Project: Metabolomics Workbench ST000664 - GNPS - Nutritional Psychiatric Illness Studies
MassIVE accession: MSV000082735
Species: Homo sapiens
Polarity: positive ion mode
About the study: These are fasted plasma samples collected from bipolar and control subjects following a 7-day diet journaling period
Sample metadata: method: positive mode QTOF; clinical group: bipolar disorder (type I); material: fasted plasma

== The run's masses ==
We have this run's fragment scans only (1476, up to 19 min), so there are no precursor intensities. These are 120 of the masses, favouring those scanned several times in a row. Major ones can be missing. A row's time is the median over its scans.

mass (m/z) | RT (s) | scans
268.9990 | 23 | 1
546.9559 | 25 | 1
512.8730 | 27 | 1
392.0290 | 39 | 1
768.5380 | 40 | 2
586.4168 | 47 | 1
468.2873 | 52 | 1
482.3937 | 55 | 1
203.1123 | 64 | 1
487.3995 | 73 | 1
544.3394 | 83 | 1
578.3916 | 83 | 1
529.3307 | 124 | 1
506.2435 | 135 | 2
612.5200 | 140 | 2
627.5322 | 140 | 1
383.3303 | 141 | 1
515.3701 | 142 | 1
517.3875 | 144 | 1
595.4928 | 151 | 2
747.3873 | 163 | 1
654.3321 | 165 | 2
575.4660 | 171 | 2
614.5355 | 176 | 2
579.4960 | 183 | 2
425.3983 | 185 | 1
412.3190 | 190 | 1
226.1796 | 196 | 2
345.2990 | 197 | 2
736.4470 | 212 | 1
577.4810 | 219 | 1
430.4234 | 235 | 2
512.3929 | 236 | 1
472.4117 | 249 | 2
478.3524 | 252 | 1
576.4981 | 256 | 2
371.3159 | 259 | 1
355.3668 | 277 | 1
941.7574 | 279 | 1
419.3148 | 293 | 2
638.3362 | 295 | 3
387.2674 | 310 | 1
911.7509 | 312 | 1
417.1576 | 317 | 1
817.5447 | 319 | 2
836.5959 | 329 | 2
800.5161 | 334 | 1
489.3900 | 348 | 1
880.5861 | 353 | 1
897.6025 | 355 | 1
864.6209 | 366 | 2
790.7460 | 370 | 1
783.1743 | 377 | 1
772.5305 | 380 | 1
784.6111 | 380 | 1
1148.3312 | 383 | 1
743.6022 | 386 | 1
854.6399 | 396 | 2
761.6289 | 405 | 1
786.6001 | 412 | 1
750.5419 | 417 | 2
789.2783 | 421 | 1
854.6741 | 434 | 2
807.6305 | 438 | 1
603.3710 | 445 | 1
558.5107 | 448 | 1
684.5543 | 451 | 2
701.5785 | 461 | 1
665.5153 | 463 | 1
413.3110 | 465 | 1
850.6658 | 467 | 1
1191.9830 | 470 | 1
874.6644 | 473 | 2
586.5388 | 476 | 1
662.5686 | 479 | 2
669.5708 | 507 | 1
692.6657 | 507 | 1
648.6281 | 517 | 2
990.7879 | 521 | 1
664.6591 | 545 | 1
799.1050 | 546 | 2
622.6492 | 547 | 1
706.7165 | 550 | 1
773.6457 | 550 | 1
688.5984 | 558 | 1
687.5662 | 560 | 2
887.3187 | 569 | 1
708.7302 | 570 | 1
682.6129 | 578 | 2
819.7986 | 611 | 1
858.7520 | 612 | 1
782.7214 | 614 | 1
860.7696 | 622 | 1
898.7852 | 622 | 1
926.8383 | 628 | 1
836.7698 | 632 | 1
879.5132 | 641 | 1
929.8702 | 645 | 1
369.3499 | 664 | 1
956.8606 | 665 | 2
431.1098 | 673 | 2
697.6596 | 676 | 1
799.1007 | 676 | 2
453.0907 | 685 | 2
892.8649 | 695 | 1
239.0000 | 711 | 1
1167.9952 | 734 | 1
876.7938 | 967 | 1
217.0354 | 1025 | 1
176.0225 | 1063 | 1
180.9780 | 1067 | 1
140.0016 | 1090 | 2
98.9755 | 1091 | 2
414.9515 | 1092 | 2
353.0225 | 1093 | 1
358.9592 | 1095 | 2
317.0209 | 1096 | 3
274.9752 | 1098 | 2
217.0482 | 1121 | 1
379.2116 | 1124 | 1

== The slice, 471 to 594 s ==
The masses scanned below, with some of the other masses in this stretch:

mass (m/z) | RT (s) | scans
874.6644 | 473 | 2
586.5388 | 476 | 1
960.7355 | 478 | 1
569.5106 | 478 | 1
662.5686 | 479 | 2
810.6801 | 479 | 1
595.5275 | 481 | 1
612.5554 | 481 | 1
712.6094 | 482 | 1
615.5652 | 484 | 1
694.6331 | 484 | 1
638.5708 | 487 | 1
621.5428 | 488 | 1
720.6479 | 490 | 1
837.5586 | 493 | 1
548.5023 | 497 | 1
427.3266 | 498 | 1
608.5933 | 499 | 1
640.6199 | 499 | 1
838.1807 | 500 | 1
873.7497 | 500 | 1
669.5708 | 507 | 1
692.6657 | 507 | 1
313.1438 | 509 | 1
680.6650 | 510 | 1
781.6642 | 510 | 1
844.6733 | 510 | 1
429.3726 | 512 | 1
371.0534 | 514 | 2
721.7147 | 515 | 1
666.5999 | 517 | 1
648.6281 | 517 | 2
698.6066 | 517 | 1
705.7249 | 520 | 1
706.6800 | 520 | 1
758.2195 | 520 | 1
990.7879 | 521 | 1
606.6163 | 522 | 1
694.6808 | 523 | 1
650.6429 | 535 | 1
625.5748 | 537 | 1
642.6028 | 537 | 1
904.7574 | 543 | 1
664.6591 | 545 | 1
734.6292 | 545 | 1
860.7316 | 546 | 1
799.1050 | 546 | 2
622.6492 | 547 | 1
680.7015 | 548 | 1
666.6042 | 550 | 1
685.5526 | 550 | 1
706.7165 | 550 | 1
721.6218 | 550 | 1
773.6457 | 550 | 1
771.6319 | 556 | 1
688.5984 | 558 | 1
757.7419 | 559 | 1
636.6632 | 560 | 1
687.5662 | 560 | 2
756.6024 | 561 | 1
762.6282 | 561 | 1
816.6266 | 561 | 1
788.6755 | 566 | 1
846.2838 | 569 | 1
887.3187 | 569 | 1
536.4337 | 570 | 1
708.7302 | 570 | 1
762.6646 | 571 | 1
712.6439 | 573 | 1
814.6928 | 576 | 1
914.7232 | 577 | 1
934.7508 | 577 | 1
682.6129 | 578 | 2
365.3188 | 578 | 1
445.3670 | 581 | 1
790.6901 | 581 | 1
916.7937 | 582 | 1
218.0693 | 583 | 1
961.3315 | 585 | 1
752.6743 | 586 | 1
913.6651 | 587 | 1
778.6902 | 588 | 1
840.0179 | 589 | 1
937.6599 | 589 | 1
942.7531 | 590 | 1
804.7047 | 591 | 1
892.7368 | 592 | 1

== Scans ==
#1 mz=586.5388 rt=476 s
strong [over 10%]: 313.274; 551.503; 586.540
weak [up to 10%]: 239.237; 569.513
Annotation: Fragments are those of a diacylglycerol. Mass fits DG 16:0_16:0, C35H68O5, as [M+NH4]+.
Assigned peaks: 313.274 C19H37O3+; 551.503 C35H67O4+ (loss of H2O + NH3); 569.513 C35H69O5+ (loss of NH3); 586.540 C35H72NO5+ precursor

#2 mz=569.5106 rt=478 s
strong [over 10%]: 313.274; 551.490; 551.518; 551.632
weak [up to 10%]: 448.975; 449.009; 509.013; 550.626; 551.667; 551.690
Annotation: Elutes with scan 1, and the two masses fit one molecule, C35H68O5, as [M+NH4]+ there and [M+H]+ here. Going by this scan only: Likely inorganic or metal-containing ion. (p = 0.80)

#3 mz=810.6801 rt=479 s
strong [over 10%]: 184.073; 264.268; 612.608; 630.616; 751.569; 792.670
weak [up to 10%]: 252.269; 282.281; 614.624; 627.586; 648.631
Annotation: A weak lead: HexCer 42:2;O2, C48H91NO8, [M+H]+. (p = 0.55).
Assigned peaks: 264.268 C18H34N+; 612.608 C42H78NO+ (loss of C6H14O7); 630.616 C42H80NO2+ (loss of C6H12O6); 648.631 C42H82NO3+ (loss of C6H10O5); 792.670 C48H90NO7+ (loss of H2O)

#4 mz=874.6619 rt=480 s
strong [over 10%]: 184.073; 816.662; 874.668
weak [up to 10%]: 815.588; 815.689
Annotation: Likely formula C52H92NO7P ([M+H]+, ion C52H93NO7P+). (p = 0.73).
Assigned peaks: 184.073 C5H15NO4P+; 816.662 C50H91NO5P+ (loss of C2H2O2); 874.668 C52H93NO7P+ precursor

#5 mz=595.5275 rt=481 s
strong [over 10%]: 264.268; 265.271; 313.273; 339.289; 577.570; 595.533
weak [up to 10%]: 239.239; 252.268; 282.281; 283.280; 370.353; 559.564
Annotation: Best ion formula, uncertain: C37H71O5+. Much of the strong signal is not assigned to this ion.

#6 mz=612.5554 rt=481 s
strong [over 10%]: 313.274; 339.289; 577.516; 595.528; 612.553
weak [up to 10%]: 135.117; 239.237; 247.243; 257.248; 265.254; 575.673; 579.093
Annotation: Fragments are those of a diacylglycerol. Mass fits DG 16:0_18:1, C37H70O5, as [M+NH4]+.
Assigned peaks: 239.237 C16H31O+; 265.254 C18H33O+; 313.274 C19H37O3+; 339.289 C21H39O3+; 595.528 C37H71O5+ (loss of NH3); 612.553 C37H74NO5+ precursor

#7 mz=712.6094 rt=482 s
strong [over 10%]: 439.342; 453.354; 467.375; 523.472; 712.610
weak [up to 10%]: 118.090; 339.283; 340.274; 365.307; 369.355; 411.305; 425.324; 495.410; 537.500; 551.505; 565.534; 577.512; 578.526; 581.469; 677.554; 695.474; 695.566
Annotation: Best ion formula, uncertain: C42H82NO7+.
Assigned peaks: 365.307 C23H41O3+; 439.342 C26H47O5+; 467.375 C28H51O5+; 523.472 C33H63O4+ (loss of C9H19NO3); 712.610 C42H82NO7+ precursor

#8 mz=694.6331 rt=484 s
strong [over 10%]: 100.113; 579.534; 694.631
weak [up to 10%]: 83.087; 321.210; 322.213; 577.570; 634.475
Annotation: Best ion formula, uncertain: C43H84NO5+. (p = 0.70).
Assigned peaks: 100.113 C6H14N+; 577.570 C42H73+; 579.534 C37H71O4+ (loss of C6H13NO); 694.631 C43H84NO5+ precursor

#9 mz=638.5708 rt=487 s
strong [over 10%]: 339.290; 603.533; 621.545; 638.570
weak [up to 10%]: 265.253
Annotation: The fragments point to diacylglycerol: DG 18:1_18:1, C39H72O5, [M+NH4]+.
Assigned peaks: 339.290 C21H39O3+; 603.533 C39H71O4+ (loss of H2O + NH3); 621.545 C39H73O5+ (loss of NH3); 638.570 C39H76NO5+ precursor

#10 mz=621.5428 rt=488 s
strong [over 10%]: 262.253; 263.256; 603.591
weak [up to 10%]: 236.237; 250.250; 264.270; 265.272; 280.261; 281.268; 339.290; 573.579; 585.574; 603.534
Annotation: Elutes with scan 9, and together they fit one molecule, C39H72O5, as [M+NH4]+ there and [M+H]+ here. So this ion is probably C39H73O5+.

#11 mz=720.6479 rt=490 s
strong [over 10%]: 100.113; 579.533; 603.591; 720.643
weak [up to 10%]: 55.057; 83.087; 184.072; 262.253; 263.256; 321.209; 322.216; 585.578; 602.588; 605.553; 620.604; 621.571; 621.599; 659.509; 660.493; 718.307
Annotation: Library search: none. Candidate ion formulas, none certain: C45H86NO5+ 0.68. Under C45H86NO5+: assigned product ions: 621.599 C44H77O+, 603.591 C44H75+, 602.588 C40H76NO2+, 579.533 C37H71O4+, 262.253 C18H32N+.

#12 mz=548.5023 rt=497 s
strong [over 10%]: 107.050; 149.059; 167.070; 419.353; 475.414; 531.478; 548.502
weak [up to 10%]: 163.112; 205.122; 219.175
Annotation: [M+NH4]+ of C35H62O3; probably Irganox 1076, CCCCCCCCCCCCCCCCCCOC(=O)CCc1cc(C(C)(C)C)c(O)c(C(C)(C)C)c1 or a near isomer. (p = 0.77). Likely class: Fatty Acyls.
Assigned peaks: 107.050 C7H7O+; 149.059 C9H9O2+; 163.112 C11H15O+; 167.070 C9H11O3+; 419.353 C27H47O3+ (loss of C8H19N); 475.414 C31H55O3+ (loss of C4H11N); 531.478 C35H63O3+ (loss of NH3); 548.502 C35H66NO3+ precursor

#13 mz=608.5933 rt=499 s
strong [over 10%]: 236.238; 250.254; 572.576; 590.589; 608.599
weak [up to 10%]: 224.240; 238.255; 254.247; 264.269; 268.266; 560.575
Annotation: A weak lead: Cer 39:1;O2, C39H77NO3, [M+H]+. (p = 0.62).
Assigned peaks: 236.238 C16H30N+; 250.254 C17H32N+; 572.576 C39H74NO+ (loss of 2 H2O); 590.589 C39H76NO2+ (loss of H2O); 608.599 C39H78NO3+ precursor

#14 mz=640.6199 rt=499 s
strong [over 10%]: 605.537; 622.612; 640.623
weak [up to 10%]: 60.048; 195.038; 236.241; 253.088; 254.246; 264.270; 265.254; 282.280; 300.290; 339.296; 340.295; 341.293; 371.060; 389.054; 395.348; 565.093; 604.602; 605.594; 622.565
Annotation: A weak lead: Cer 40:0;O3, C40H81NO4, [M+H]+. (p = 0.63).
Assigned peaks: 264.270 C18H34N+; 282.280 C18H36NO+; 300.290 C18H38NO2+; 604.602 C40H78NO2+ (loss of 2 H2O); 622.612 C40H80NO3+ (loss of H2O); 640.623 C40H82NO4+ precursor

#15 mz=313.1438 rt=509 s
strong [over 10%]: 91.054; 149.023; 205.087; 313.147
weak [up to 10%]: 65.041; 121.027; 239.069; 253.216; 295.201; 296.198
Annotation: [M+H]+ of C19H20O4; probably Benzyl butyl phthalate, CCCCOC(=O)c1ccccc1C(=O)OCc1ccccc1 or a near isomer. (p = 0.81). Likely class: Benzene and substituted derivatives.
Possible structures for C19H20O4 [M+H]+ (probability): 0.45 Benzyl butyl phthalate, CCCCOC(=O)c1ccccc1C(=O)OCc1ccccc1; 0.55 other
Assigned peaks: 91.054 C7H7+; 149.023 C8H5O3+ (loss of C11H16O); 205.087 C12H13O3+ (loss of C7H8O); 313.147 C19H21O4+ precursor

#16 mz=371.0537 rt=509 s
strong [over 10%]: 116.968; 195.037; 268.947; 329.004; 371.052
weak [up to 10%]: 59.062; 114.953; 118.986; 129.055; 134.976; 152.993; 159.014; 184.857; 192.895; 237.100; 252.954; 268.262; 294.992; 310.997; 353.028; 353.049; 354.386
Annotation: Likely metal adduct ion. (p = 0.78)

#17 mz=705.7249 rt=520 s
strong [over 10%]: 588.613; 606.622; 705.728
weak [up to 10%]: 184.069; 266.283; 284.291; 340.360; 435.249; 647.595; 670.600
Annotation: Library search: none. Candidate ion formulas, none certain: C46H93N2O2+ 0.25.

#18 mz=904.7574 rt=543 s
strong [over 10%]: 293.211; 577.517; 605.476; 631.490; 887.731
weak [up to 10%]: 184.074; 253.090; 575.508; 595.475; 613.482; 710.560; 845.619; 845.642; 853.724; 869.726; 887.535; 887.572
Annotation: C55H98O8, [M+NH4]+: TG 52:4;O2 or an isomer (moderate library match). (triacylglycerol).
Assigned peaks: 293.211 C18H29O3+; 577.517 C37H69O4+; 605.476 C37H65O6+; 887.731 C55H99O8+ (loss of NH3)

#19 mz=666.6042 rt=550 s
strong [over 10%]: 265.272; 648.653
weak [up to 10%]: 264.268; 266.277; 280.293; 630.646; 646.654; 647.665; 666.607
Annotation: Best ion formula, uncertain: C41H80NO5+. This ion alone may not settle the call. Much of the strong signal is not assigned to this ion.

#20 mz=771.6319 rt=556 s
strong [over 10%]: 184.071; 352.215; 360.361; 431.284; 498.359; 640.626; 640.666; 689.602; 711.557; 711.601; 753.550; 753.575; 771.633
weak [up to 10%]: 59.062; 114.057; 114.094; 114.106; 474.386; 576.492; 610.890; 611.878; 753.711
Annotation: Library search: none. Formula: undetermined. Low-mass fragments fit 59.062 C2H7N2+.

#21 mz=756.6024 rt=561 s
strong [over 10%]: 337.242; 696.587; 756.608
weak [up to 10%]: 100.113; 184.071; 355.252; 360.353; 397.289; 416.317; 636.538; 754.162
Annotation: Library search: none. Formula: undetermined. Precursor loses C2H4O2 to 696.587. Low-mass fragments fit 100.113 C6H14N+.

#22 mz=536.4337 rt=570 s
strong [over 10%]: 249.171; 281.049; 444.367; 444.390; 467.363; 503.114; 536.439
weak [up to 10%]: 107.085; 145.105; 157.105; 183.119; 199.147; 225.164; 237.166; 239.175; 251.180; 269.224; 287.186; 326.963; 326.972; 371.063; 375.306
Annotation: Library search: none. Formula: undetermined.

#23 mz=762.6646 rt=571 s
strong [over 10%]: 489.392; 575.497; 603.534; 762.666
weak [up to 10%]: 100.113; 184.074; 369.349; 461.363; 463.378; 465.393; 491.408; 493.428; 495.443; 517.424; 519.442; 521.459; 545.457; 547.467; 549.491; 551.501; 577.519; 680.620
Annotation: Ion formula C47H88NO6+; adduct and structure open. (p = 0.99). Likely class: Glycerolipids.
Assigned peaks: 461.363 C29H49O4+; 463.378 C29H51O4+; 465.393 C29H53O4+; 489.392 C31H53O4+; 491.408 C31H55O4+; 493.428 C31H57O4+; 495.443 C31H59O4+; 517.424 C33H57O4+; 519.442 C33H59O4+; 521.459 C33H61O4+; 545.457 C35H61O4+; 549.491 C35H65O4+; 551.501 C35H67O4+; 577.519 C37H69O4+ (loss of C10H19NO2); 603.534 C39H71O4+ (loss of C8H17NO2); 680.620 C42H82NO5+ (loss of C5H6O); 762.666 C47H88NO6+ precursor

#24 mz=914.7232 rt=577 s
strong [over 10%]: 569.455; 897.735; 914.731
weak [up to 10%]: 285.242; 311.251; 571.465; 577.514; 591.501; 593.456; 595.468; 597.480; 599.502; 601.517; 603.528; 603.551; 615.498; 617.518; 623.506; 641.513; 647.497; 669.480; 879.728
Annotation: Ion formula C59H96NO6+; adduct and structure open. (p = 0.98). Likely class: Glycerolipids.
Assigned peaks: 285.242 C17H33O3+; 569.455 C37H61O4+; 591.501 C37H67O5+; 593.456 C39H61O4+; 599.502 C39H67O4+; 601.517 C39H69O4+; 603.551 C43H71O+; 615.498 C39H67O5+; 623.506 C41H67O4+; 641.513 C41H69O5+; 669.480 C44H63NO4+•; 914.731 C59H96NO6+ precursor

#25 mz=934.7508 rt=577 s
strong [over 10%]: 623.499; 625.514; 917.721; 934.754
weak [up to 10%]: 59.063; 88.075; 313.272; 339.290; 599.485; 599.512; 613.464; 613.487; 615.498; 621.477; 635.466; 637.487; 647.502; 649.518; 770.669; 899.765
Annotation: Best ion formula, uncertain: C59H100NO7+.

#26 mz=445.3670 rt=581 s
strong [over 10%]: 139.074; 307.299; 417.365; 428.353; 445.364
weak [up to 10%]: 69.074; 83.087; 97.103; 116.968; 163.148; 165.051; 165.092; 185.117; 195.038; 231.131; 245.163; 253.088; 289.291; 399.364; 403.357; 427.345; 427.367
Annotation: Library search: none. Formula: undetermined. Precursor loses C2H2O to 403.357, CH2O2 to 399.364. Low-mass fragments fit 163.148 C12H19+.

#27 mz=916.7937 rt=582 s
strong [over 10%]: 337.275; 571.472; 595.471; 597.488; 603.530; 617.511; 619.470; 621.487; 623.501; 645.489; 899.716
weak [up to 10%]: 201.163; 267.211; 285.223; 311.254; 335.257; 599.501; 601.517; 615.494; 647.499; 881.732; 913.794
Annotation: Best ion formula, uncertain: C57H106NO7+.

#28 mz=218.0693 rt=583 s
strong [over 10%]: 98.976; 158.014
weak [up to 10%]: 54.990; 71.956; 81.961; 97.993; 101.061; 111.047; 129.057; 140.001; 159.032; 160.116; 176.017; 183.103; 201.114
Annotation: Probably not a sample metabolite as such: calcium adduct ion, CaC7H16NO4+. (p = 0.62)

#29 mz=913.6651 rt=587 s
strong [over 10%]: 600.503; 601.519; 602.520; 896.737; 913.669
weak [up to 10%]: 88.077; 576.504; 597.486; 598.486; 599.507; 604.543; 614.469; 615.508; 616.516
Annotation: Best ion formula, uncertain: C57H94KO6+.
Assigned peaks: 599.507 C39H67O4+; 600.503 C41H69K+•; 601.519 C39H69O4+; 602.520 C41H71K+•; 913.669 C57H94KO6+ precursor

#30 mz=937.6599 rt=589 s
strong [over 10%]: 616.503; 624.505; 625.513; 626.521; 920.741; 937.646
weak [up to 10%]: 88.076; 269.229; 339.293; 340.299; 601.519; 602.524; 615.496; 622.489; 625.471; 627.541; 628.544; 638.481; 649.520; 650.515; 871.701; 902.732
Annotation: Best ion formula, uncertain: C59H94KO6+.
Assigned peaks: 615.496 C39H67O5+; 616.503 C41H69KO+•; 624.505 C43H69K+•; 625.513 C43H70K+; 626.521 C43H71K+•

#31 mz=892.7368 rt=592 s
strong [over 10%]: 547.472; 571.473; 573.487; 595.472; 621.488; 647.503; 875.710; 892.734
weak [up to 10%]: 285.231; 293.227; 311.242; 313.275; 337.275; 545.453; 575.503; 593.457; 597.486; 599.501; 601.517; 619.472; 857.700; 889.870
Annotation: [M+NH4]+ of TG 54:8, C57H94O6 (rule-based lipid annotation).
Assigned peaks: 337.275 C21H37O3+; 547.472 C35H63O4+; 571.473 C37H63O4+; 573.487 C37H65O4+; 595.472 C39H63O4+; 597.486 C39H65O4+; 599.501 C39H67O4+; 601.517 C39H69O4+; 619.472 C41H63O4+; 621.488 C41H65O4+; 647.503 C43H67O4+; 857.700 C57H93O5+ (loss of H2O + NH3); 875.710 C57H95O6+ (loss of NH3); 892.734 C57H98NO6+ precursor

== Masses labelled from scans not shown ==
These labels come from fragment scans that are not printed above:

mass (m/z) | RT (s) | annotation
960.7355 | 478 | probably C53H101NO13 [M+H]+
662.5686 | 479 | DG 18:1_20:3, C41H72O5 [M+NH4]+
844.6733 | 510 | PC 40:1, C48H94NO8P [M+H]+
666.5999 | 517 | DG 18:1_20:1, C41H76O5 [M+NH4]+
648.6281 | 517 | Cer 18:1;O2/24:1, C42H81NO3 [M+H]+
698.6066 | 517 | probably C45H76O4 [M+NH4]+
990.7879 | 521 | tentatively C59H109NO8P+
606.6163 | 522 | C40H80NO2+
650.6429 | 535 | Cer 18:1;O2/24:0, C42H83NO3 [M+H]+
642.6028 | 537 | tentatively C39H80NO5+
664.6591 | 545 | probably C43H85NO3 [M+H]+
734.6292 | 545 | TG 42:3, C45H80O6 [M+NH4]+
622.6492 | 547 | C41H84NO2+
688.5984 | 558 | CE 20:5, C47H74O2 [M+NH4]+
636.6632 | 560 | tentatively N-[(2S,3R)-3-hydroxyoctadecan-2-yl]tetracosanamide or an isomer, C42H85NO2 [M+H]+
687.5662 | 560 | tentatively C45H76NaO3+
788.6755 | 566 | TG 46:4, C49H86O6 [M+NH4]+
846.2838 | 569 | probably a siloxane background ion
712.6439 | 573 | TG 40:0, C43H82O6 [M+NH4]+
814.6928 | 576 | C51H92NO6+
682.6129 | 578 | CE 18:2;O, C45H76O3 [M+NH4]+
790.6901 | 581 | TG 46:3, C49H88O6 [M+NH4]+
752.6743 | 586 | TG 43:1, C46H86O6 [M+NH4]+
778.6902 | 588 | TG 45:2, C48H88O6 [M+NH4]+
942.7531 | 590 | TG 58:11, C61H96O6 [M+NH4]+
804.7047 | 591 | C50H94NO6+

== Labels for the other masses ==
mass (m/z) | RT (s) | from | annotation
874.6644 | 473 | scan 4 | probably C52H92NO7P [M+H]+
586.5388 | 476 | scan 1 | DG 16:0_16:0, C35H68O5 [M+NH4]+
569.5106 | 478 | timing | probably [M+H]+ of the molecule that gives 586.5388 (DG 16:0_16:0)
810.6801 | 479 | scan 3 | tentatively HexCer 42:2;O2, C48H91NO8 [M+H]+
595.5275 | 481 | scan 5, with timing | probably [M+H]+ of the molecule that gives 612.5554 (DG 16:0_18:1)
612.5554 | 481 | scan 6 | DG 16:0_18:1, C37H70O5 [M+NH4]+
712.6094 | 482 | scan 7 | tentatively C42H82NO7+
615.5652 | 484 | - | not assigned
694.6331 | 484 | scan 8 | tentatively C43H84NO5+
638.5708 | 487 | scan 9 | DG 18:1_18:1, C39H72O5 [M+NH4]+
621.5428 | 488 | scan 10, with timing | probably [M+H]+ of the molecule that gives 638.5708 (DG 18:1_18:1)
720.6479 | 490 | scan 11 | not assigned
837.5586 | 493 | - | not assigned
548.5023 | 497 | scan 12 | likely Irganox 1076 or an isomer, C35H62O3 [M+NH4]+, usually a lab contaminant
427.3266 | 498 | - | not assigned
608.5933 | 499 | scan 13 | tentatively Cer 39:1;O2, C39H77NO3 [M+H]+
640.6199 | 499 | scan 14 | tentatively Cer 40:0;O3, C40H81NO4 [M+H]+
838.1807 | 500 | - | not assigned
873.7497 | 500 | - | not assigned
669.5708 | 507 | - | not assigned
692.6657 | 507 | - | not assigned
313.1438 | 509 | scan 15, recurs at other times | likely Benzyl butyl phthalate or an isomer, C19H20O4 [M+H]+, usually a lab contaminant (perhaps background, or a peak's tail)
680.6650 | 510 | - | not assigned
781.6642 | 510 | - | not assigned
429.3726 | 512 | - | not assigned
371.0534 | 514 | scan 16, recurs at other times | probably a metal adduct ion (perhaps background, or a peak's tail)
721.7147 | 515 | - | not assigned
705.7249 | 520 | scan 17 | not assigned
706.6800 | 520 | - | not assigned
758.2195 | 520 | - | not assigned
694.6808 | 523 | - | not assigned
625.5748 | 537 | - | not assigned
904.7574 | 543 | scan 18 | tentatively TG 52:4;O2 or an isomer, C55H98O8 [M+NH4]+
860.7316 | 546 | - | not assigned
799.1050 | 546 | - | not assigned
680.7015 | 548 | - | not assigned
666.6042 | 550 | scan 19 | tentatively C41H80NO5+ (the spectrum may be mixed)
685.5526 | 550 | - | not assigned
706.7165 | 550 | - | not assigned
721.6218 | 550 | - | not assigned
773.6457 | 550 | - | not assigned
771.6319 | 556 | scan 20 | not assigned
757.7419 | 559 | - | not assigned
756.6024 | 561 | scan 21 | not assigned
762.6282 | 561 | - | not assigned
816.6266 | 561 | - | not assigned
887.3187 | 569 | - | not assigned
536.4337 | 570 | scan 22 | not assigned
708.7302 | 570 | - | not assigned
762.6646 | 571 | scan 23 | C47H88NO6+
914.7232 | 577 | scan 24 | C59H96NO6+
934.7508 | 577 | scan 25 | tentatively C59H100NO7+
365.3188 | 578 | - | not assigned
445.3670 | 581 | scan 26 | not assigned
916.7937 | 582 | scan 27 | tentatively C57H106NO7+
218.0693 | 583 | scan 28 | probably a calcium adduct ion
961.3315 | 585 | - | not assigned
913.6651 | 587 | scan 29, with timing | probably [M+K]+ of the molecule that gives 892.7368 (TG 54:8)
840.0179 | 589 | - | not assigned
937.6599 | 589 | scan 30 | tentatively C59H94KO6+
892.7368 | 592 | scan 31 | TG 54:8, C57H94O6 [M+NH4]+

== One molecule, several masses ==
- At 476 s, 2 masses probably come from one molecule, DG 16:0_16:0 (C35H68O5): 586.5388 [M+NH4]+ and 569.5106 [M+H]+.
- At 481 s, 2 masses probably come from one molecule, DG 16:0_18:1 (C37H70O5): 612.5554 [M+NH4]+ and 595.5275 [M+H]+.
- At 487 s, 2 masses probably come from one molecule, DG 18:1_18:1 (C39H72O5): 638.5708 [M+NH4]+ and 621.5428 [M+H]+.
- At 592 s, 2 masses probably come from one molecule, TG 54:8 (C57H94O6): 892.7368 [M+NH4]+ and 913.6651 [M+K]+.